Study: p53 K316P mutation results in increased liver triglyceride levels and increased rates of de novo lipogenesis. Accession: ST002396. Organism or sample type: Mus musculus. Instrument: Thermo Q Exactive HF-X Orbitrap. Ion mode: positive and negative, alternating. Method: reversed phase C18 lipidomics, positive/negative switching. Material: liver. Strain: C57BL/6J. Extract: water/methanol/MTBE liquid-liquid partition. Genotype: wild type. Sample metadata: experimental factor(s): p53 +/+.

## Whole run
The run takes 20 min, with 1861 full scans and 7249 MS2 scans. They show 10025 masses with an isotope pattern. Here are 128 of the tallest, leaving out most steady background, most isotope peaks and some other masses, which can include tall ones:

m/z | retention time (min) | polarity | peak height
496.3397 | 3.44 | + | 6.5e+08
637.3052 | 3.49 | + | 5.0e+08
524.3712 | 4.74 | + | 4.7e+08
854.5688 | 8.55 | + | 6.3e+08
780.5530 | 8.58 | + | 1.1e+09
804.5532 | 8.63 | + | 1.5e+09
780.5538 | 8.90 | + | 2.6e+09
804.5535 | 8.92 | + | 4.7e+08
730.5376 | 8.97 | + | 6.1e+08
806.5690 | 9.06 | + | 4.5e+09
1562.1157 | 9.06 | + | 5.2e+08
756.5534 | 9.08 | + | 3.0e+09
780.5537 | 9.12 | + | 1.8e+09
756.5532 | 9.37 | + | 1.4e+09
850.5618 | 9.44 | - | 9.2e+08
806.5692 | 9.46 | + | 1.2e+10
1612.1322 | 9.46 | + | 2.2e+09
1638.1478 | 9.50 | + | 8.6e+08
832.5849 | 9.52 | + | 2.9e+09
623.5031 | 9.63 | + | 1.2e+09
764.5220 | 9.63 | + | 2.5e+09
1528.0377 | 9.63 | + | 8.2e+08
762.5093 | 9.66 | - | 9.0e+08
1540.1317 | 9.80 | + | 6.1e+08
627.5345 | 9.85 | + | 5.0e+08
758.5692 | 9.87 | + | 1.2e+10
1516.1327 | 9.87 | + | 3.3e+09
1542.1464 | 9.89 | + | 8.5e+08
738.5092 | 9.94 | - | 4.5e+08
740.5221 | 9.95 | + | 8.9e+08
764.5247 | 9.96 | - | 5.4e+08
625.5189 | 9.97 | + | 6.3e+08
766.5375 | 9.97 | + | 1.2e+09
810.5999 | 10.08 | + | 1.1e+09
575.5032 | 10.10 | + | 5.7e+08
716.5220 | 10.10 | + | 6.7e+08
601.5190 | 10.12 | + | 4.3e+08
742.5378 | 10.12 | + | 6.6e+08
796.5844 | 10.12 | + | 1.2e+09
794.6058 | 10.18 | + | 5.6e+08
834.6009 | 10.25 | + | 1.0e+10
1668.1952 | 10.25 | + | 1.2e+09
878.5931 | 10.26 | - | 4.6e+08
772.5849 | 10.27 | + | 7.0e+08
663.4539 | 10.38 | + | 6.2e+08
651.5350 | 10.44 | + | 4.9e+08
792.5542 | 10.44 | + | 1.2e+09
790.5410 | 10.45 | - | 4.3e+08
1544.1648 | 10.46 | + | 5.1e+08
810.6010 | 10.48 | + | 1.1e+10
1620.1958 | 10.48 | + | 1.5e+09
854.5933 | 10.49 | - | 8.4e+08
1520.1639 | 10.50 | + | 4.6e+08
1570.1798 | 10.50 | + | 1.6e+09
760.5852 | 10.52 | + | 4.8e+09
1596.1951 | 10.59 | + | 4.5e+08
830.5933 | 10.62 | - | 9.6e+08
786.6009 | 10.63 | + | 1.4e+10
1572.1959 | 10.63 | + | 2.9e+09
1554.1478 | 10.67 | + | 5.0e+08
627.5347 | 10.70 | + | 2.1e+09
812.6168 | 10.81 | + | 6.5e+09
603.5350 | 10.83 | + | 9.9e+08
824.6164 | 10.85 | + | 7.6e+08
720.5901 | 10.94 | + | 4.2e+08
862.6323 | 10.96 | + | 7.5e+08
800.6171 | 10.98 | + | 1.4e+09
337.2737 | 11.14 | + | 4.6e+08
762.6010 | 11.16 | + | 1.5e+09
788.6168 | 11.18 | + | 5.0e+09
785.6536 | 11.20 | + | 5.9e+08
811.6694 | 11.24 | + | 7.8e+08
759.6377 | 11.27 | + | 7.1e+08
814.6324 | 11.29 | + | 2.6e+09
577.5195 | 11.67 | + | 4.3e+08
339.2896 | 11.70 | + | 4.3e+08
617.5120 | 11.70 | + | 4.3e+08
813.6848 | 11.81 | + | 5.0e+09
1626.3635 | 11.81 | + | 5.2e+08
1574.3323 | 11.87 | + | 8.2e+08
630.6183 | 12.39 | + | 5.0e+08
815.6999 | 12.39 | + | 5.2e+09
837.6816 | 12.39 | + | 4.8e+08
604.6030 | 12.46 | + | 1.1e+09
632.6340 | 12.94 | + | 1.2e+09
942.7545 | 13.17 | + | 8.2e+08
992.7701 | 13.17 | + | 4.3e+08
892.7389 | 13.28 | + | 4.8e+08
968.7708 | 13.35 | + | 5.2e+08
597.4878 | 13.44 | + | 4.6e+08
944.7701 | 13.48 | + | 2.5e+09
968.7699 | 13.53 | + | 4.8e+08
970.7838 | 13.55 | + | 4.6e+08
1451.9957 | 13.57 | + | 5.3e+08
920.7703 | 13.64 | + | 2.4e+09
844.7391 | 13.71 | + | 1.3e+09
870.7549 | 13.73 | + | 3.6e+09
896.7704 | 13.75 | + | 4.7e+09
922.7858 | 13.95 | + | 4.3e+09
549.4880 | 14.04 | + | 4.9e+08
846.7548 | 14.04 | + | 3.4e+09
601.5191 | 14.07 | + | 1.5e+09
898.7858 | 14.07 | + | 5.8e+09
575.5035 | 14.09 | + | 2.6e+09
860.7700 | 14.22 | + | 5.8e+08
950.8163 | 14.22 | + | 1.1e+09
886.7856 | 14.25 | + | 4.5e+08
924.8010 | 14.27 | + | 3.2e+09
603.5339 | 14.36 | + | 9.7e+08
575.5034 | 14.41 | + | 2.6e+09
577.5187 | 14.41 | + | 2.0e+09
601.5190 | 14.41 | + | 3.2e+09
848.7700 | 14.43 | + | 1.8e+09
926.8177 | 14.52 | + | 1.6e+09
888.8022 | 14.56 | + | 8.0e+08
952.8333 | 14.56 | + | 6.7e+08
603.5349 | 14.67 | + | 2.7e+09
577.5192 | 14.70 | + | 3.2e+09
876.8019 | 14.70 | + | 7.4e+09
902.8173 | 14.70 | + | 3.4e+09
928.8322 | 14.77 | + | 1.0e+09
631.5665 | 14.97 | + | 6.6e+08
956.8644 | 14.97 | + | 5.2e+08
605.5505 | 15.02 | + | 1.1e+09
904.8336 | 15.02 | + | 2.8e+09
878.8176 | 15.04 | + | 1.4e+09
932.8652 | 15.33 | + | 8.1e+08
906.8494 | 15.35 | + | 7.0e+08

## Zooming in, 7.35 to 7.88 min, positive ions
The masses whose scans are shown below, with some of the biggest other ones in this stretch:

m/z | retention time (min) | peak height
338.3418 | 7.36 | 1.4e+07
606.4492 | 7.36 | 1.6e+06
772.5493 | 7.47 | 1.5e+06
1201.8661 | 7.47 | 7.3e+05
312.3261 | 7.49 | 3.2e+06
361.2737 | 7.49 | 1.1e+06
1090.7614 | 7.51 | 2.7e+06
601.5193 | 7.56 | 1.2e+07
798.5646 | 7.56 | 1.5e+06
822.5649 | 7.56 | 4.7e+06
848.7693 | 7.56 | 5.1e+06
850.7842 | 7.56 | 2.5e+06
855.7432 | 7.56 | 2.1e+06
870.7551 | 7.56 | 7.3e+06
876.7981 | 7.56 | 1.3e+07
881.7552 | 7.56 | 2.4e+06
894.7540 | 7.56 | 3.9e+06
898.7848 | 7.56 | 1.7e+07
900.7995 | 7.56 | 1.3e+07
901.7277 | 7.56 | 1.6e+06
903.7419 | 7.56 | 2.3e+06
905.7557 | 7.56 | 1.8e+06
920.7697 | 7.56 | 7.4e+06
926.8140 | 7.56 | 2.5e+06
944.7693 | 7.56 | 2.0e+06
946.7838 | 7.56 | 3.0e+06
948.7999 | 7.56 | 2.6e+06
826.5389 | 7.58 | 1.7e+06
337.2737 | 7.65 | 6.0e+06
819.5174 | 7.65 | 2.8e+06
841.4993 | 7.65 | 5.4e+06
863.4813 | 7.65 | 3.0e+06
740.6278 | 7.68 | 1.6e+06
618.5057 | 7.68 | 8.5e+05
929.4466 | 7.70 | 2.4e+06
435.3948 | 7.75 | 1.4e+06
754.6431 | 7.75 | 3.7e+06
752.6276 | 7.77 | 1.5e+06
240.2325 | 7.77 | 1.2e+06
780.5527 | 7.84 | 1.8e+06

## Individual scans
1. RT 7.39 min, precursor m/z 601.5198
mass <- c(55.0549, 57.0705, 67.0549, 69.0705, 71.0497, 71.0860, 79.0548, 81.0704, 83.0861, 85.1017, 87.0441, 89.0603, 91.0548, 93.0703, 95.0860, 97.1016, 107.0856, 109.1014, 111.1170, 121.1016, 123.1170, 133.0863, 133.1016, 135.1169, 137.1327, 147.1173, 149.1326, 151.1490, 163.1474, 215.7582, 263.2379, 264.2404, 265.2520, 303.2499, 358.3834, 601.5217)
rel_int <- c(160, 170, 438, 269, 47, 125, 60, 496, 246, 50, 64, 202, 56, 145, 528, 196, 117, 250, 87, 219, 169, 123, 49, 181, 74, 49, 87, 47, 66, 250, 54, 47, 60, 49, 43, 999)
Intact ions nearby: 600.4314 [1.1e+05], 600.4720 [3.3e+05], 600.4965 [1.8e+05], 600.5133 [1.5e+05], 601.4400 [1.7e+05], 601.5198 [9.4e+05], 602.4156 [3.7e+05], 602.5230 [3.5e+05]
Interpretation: The ion is C39H69O4+. Class: Glycerolipids.
Annotated peaks: 55.0549 C4H7+ | 57.0705 C4H9+ | 67.0549 C5H7+ | 69.0705 C5H9+ | 71.0497 C4H7O+ | 71.0860 C5H11+ | 79.0548 C6H7+ | 81.0704 C6H9+ | 83.0861 C6H11+ | 85.1017 C6H13+ | 87.0441 C4H7O2+ | 91.0548 C7H7+ | 93.0703 C7H9+ | 95.0860 C7H11+ | 97.1016 C7H13+ | 107.0856 C8H11+ | 109.1014 C8H13+ | 111.1170 C8H15+ | 121.1016 C9H13+ | 123.1170 C9H15+ | 133.1016 C10H13+ | 135.1169 C10H15+ | 137.1327 C10H17+ | 147.1173 C11H15+ | 149.1326 C11H17+ | 151.1490 C11H19+ | 263.2379 C18H31O+ | 601.5217 C39H69O4+ precursor

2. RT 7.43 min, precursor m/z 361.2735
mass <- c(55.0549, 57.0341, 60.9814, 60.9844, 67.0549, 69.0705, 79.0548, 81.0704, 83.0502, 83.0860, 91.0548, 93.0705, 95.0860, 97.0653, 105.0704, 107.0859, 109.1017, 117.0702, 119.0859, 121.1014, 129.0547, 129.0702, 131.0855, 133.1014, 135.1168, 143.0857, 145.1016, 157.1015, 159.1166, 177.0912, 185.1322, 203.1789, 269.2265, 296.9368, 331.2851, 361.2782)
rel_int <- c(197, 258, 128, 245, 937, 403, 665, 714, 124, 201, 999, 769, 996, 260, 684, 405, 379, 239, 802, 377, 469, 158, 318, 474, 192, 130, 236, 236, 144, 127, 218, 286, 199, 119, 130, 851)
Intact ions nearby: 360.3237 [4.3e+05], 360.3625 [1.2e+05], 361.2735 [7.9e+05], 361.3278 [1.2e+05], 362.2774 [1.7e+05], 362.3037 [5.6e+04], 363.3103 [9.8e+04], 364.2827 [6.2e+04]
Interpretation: C23H36O3, [M+H]+: *OCC1CO1 with * = one 20:4 acyl chain or an isomer (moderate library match).
Annotated peaks: 79.0548 C6H7+ | 81.0704 C6H9+ | 83.0502 C5H7O+ | 83.0860 C6H11+ | 91.0548 C7H7+ | 93.0705 C7H9+ | 95.0860 C7H11+ | 97.0653 C6H9O+ | 105.0704 C8H9+ | 107.0859 C8H11+ | 109.1017 C8H13+ | 117.0702 C9H9+ | 119.0859 C9H11+ | 121.1014 C9H13+ | 129.0547 C6H9O3+ | 129.0702 C10H9+ | 131.0855 C10H11+ | 133.1014 C10H13+ | 135.1168 C10H15+ | 143.0857 C11H11+ | 145.1016 C11H13+ | 157.1015 C12H13+ | 159.1166 C12H15+ | 185.1322 C14H17+ loss of C9H20O3 | 269.2265 C20H29+ loss of C3H8O3 | 361.2782 C23H37O3+ precursor

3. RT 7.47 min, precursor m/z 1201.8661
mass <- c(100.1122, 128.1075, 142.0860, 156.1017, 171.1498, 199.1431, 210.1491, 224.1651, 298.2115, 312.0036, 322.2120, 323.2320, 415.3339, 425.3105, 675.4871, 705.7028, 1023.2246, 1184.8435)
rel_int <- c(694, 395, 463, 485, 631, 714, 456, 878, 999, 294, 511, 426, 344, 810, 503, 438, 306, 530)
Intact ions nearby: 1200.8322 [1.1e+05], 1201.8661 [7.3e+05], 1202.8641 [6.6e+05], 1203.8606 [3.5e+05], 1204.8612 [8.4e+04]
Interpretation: The ion is C62H113N12O11+. Another ion of the same compound would help confirm this.
Annotated peaks: 100.1122 C6H14N+ | 128.1075 C7H14NO+ | 142.0860 C7H12NO2+ | 156.1017 C8H14NO2+ | 171.1498 C9H19N2O+ | 210.1491 C12H20NO2+ | 224.1651 C13H22NO2+ | 298.2115 C11H24N9O+ | 323.2320 C14H27N8O+ | 415.3339 C26H43N2O2+ | 1184.8435 C62H110N11O11+ loss of NH3

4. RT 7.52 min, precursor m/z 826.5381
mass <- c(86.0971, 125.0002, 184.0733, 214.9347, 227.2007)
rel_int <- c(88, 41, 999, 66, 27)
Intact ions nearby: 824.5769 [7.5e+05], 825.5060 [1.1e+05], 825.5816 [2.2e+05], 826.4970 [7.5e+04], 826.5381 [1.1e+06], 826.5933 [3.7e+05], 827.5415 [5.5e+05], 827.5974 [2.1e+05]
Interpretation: PC 40:10, C48H76NO8P, [M+H]+; phosphatidylcholine by its class-specific fragments.
Annotated peaks: 86.0971 C5H12N+ | 125.0002 C2H6O4P+ | 184.0733 C5H15NO4P+

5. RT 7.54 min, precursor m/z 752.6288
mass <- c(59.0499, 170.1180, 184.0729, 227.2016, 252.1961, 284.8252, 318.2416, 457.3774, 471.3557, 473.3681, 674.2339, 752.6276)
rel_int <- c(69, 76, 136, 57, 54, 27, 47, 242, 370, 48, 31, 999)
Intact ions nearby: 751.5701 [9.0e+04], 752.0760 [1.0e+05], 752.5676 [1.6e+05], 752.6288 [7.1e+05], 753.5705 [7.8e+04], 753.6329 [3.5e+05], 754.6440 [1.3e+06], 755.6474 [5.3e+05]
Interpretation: By mass alone: 170.1180 C9H16NO2+, 59.0499 C3H7O+. No formula scored well. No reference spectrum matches.

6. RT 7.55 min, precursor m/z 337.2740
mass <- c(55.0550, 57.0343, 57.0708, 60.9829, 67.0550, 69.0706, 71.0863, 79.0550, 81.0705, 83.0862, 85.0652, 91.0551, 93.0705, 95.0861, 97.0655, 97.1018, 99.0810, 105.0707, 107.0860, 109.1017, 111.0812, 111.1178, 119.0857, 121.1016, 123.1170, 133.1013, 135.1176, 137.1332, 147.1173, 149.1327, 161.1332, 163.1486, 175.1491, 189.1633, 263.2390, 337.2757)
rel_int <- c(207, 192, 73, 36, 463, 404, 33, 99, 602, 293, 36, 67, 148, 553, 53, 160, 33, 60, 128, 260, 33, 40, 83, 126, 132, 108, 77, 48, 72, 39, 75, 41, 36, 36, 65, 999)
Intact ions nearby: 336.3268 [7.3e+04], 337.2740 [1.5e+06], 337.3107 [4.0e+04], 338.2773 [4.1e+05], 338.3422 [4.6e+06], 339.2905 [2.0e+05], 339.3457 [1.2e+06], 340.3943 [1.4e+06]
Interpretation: The ion is C21H37O3+.
Annotated peaks: 55.0550 C4H7+ | 57.0343 C3H5O+ | 57.0708 C4H9+ | 67.0550 C5H7+ | 69.0706 C5H9+ | 71.0863 C5H11+ | 79.0550 C6H7+ | 81.0705 C6H9+ | 83.0862 C6H11+ | 85.0652 C5H9O+ | 91.0551 C7H7+ | 93.0705 C7H9+ | 95.0861 C7H11+ | 97.0655 C6H9O+ | 97.1018 C7H13+ | 99.0810 C6H11O+ | 105.0707 C8H9+ | 107.0860 C8H11+ | 109.1017 C8H13+ | 111.0812 C7H11O+ | 111.1178 C8H15+ | 119.0857 C9H11+ | 121.1016 C9H13+ | 123.1170 C9H15+ | 133.1013 C10H13+ | 135.1176 C10H15+ | 137.1332 C10H17+ | 147.1173 C11H15+ loss of C10H22O3 | 149.1327 C11H17+ loss of C10H20O3 | 161.1332 C12H17+ loss of C9H20O3 | 163.1486 C12H19+ loss of C9H18O3 | 175.1491 C13H19+ loss of C8H18O3 | 263.2390 C18H31O+ loss of C3H6O2 | 337.2757 C21H37O3+ precursor

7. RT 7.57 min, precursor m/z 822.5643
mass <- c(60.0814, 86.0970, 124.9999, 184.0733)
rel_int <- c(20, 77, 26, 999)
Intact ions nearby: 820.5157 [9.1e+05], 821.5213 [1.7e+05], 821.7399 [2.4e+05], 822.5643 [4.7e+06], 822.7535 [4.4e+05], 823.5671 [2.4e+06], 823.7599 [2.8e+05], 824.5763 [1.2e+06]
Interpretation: C46H81NO9P+; most likely C46H80NO9P as [M+H]+. No structure assigned. Class: Glycerophospholipids.
Annotated peaks: 86.0970 C5H12N+ | 184.0733 C5H15NO4P+

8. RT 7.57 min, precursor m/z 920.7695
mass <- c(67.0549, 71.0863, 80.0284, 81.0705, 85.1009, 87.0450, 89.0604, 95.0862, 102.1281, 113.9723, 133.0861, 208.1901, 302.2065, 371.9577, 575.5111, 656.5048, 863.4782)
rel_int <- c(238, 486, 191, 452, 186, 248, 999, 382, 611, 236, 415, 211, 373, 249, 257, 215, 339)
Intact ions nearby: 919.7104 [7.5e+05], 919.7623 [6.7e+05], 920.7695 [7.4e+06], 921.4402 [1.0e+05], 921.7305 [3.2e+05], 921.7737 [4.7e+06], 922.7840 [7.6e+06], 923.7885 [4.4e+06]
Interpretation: The ion is C57H103NNaO6+. Another ion of the same compound would help confirm this.
Annotated peaks: 67.0549 C5H7+ | 71.0863 C5H11+ | 81.0705 C6H9+ | 85.1009 C6H13+ | 87.0450 C4H7O2+ | 95.0862 C7H11+ | 102.1281 C6H16N+ | 656.5048 C41H68O6+•

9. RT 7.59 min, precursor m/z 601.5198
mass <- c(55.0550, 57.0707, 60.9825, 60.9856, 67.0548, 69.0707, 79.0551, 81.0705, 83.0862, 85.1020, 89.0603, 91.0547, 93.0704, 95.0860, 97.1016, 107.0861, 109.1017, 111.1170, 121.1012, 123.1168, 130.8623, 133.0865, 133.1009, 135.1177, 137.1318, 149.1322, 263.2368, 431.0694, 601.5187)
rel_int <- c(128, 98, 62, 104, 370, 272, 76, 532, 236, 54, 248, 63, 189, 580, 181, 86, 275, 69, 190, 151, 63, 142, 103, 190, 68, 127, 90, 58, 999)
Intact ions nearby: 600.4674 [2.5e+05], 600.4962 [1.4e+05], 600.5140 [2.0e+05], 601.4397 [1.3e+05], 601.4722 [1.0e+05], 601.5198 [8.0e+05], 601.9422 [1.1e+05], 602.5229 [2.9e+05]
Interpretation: C39H69O4+; most likely C39H70O5 as [M+H-H2O]+. No structure assigned. Class: Glycerolipids.
Annotated peaks: 55.0550 C4H7+ | 57.0707 C4H9+ | 67.0548 C5H7+ | 69.0707 C5H9+ | 79.0551 C6H7+ | 81.0705 C6H9+ | 83.0862 C6H11+ | 85.1020 C6H13+ | 91.0547 C7H7+ | 93.0704 C7H9+ | 95.0860 C7H11+ | 97.1016 C7H13+ | 107.0861 C8H11+ | 109.1017 C8H13+ | 111.1170 C8H15+ | 121.1012 C9H13+ | 123.1168 C9H15+ | 133.1009 C10H13+ | 135.1177 C10H15+ | 149.1322 C11H17+ | 263.2368 C18H31O+ | 601.5187 C39H69O4+ precursor

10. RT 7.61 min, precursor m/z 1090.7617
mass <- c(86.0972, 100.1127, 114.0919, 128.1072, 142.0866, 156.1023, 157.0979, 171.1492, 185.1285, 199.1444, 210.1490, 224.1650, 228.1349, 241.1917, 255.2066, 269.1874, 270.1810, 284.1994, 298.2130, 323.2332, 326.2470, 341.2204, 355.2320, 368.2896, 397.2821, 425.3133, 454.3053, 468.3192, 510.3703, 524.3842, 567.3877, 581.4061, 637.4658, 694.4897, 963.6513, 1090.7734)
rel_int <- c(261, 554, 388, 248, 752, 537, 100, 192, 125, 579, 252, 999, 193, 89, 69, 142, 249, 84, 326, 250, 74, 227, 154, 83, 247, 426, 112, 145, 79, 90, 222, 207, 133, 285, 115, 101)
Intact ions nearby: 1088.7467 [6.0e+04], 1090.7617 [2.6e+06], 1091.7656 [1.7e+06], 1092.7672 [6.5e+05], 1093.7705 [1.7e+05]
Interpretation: C55H100N11O11+; most likely C55H99N11O11 as [M+H]+. No structure assigned.
Annotated peaks: 86.0972 C5H12N+ | 100.1127 C6H14N+ | 114.0919 C6H12NO+ | 128.1072 C7H14NO+ | 142.0866 C7H12NO2+ | 156.1023 C8H14NO2+ | 157.0979 C7H13N2O2+ | 171.1492 C9H19N2O+ | 185.1285 C9H17N2O2+ | 199.1444 C10H19N2O2+ | 210.1490 C12H20NO2+ | 224.1650 C13H22NO2+ | 228.1349 C10H18N3O3+ | 241.1917 C13H25N2O2+ | 269.1874 C14H25N2O3+ | 298.2130 C15H28N3O3+ | 323.2332 C18H31N2O3+ | 368.2896 C16H34N9O+ | 963.6513 C49H87N8O11+ loss of C6H13N3 | 1090.7734 C55H100N11O11+ precursor
Chance of each structure for C55H99N11O11 [M+H]+: 17% CCC1NC(=O)CN(C)C(=O)C(C(C)C)N(C)C(=O)C(CC(C)C)N(C)C(=O)C(CC(C)C)N(C)C(=O)C(C)NC(=O)C(C)NC(=O)C(CC(C)C)N(C)C(=O)C(C(C)C)NC(=O)C(CC(C)C)N(C)C(=O)CN(C)C1=O | 83% not listed

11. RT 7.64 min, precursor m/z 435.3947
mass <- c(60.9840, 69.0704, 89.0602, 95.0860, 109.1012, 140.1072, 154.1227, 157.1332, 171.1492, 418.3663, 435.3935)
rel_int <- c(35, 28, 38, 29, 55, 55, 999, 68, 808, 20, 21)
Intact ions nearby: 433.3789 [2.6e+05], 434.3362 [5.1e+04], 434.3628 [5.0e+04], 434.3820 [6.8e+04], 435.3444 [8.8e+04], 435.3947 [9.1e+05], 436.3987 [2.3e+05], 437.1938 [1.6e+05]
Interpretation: The ion is C27H51N2O2+.
Annotated peaks: 109.1012 C8H13+ | 140.1072 C8H14NO+ | 154.1227 C9H16NO+ | 157.1332 C8H17N2O+ | 171.1492 C9H19N2O+ | 435.3935 C27H51N2O2+ precursor

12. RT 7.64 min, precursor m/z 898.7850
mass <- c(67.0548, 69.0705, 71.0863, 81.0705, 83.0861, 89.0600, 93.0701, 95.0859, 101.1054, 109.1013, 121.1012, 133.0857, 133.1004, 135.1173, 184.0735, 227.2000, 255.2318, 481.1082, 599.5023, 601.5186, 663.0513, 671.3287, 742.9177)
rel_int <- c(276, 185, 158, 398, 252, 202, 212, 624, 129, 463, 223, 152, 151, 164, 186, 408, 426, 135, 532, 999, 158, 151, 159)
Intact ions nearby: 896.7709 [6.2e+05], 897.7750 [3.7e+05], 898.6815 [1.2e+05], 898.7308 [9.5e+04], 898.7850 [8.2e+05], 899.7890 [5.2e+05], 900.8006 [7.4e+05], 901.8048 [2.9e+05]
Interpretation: triacylglycerol; TG 54:5; C57H100O6; [M+NH4]+. Sum composition; the individual chains are not resolved.
Annotated peaks: 67.0548 C5H7+ | 69.0705 C5H9+ | 71.0863 C5H11+ | 81.0705 C6H9+ | 83.0861 C6H11+ | 93.0701 C7H9+ | 95.0859 C7H11+ | 109.1013 C8H13+ | 121.1012 C9H13+ | 135.1173 C10H15+ | 255.2318 C16H31O2+ | 601.5186 C39H69O4+

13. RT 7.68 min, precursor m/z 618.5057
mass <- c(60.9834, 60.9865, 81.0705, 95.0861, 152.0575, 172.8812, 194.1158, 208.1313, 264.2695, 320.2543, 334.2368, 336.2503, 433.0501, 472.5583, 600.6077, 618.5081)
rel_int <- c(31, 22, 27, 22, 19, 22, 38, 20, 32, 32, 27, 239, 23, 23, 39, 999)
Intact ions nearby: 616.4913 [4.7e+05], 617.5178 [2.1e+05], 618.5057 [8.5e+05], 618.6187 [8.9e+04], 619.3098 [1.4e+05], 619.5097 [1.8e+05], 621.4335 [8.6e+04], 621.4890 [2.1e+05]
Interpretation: By mass alone: 95.0861 C7H11+, 81.0705 C6H9+. No formula scored well. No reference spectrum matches.

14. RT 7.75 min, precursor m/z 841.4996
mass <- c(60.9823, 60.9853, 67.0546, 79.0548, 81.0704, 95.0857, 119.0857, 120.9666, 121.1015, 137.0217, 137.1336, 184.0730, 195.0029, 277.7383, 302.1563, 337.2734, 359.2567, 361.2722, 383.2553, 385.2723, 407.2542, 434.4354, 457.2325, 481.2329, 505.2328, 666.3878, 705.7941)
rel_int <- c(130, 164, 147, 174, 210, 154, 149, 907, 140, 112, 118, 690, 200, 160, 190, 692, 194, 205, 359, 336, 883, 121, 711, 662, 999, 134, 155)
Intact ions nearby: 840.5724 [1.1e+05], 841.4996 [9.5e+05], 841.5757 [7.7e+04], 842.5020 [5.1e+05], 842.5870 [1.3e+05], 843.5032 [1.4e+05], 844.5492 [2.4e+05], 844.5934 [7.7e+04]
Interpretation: By mass alone: 137.1336 C10H17+, 121.1015 C9H13+, 119.0857 C9H11+, 95.0857 C7H11+, 81.0704 C6H9+, 79.0548 C6H7+, 67.0546 C5H7+. No formula scored well. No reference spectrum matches.

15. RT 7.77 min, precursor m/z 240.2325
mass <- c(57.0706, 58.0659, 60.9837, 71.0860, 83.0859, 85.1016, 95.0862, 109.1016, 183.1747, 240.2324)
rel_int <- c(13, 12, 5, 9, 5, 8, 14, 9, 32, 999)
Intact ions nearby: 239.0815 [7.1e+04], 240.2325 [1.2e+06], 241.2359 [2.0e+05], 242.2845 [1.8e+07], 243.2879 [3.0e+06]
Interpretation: The ion is C15H30NO+.
Annotated peaks: 57.0706 C4H9+ loss of C11H21NO | 58.0659 C3H8N+ loss of C12H22O | 71.0860 C5H11+ loss of C10H19NO | 83.0859 C6H11+ loss of C9H19NO | 85.1016 C6H13+ loss of C9H17NO | 95.0862 C7H11+ loss of C8H19NO | 109.1016 C8H13+ loss of C7H17NO | 183.1747 C12H23O+ loss of C3H7N | 240.2324 C15H30NO+ precursor

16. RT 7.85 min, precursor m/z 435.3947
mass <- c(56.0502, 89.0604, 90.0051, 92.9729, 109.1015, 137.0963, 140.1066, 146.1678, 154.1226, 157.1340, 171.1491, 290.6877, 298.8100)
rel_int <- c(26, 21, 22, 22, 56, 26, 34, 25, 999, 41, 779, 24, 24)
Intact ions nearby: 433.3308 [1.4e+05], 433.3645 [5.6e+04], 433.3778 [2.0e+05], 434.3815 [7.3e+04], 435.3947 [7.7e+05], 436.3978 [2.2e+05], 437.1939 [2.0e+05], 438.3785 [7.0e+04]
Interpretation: The ion is C27H51N2O2+.
Annotated peaks: 109.1015 C8H13+ | 154.1226 C9H16NO+ | 157.1340 C8H17N2O+ | 171.1491 C9H19N2O+

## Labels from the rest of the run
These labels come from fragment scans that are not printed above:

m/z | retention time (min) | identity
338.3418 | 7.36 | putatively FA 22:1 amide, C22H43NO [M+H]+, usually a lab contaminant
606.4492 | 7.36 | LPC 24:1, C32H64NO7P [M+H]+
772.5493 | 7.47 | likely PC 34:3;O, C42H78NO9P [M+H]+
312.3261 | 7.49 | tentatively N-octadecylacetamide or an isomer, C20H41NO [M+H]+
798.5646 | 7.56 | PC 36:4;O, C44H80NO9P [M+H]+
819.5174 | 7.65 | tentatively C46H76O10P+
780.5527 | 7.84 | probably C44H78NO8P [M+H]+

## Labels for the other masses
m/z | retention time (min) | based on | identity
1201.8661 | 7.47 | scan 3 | probably C62H113N12O11+
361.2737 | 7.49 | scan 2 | probably C23H36O3 [M+H]+, usually a lab contaminant
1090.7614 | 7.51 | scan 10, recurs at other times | probably C55H99N11O11 [M+H]+ (perhaps background, or a peak's tail)
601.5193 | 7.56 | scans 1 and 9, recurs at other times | probably C39H70O5 [M+H-H2O]+ (perhaps background, or a peak's tail)
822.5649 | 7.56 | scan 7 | probably C46H80NO9P [M+H]+
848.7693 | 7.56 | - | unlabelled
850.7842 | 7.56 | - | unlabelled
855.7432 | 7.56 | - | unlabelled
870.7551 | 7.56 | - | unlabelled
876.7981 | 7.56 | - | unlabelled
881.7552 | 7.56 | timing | probably [M+H]+ of the molecule that gives 898.7848 (TG 54:5)
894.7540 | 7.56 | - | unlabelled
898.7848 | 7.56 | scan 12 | TG 54:5, C57H100O6 [M+NH4]+
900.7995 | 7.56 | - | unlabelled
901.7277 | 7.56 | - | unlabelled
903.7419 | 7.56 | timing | probably [M+Na]+ of the molecule that gives 898.7848 (TG 54:5)
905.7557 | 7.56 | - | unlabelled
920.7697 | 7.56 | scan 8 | probably C57H103NNaO6+
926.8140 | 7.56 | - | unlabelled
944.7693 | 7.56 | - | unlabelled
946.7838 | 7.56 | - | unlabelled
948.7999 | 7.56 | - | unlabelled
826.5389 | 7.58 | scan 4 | PC 40:10, C48H76NO8P [M+H]+
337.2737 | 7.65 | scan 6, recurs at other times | C21H37O3+ (perhaps background, or a peak's tail)
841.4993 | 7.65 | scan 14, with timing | probably [M+Na]+ of the molecule that gives 819.5174 (tentatively C46H75O10P)
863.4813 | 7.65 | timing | probably [M+2Na-H]+ of the molecule that gives 819.5174 (tentatively C46H75O10P)
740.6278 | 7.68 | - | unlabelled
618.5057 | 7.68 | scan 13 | unlabelled
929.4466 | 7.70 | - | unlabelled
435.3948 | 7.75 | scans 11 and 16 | C27H51N2O2+
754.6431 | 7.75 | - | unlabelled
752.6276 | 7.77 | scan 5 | unlabelled
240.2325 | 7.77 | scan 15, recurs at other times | C15H30NO+ (perhaps background, or a peak's tail)

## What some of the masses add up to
- At 7.56 min, 3 masses probably come from one molecule, TG 54:5 (C57H100O6): 898.7848 [M+NH4]+, 881.7552 [M+H]+ and 903.7419 [M+Na]+.
- At 7.65 min, 3 masses probably come from one molecule, C46H75O10P: 819.5174 [M+H]+, 841.4993 [M+Na]+ and 863.4813 [M+2Na-H]+.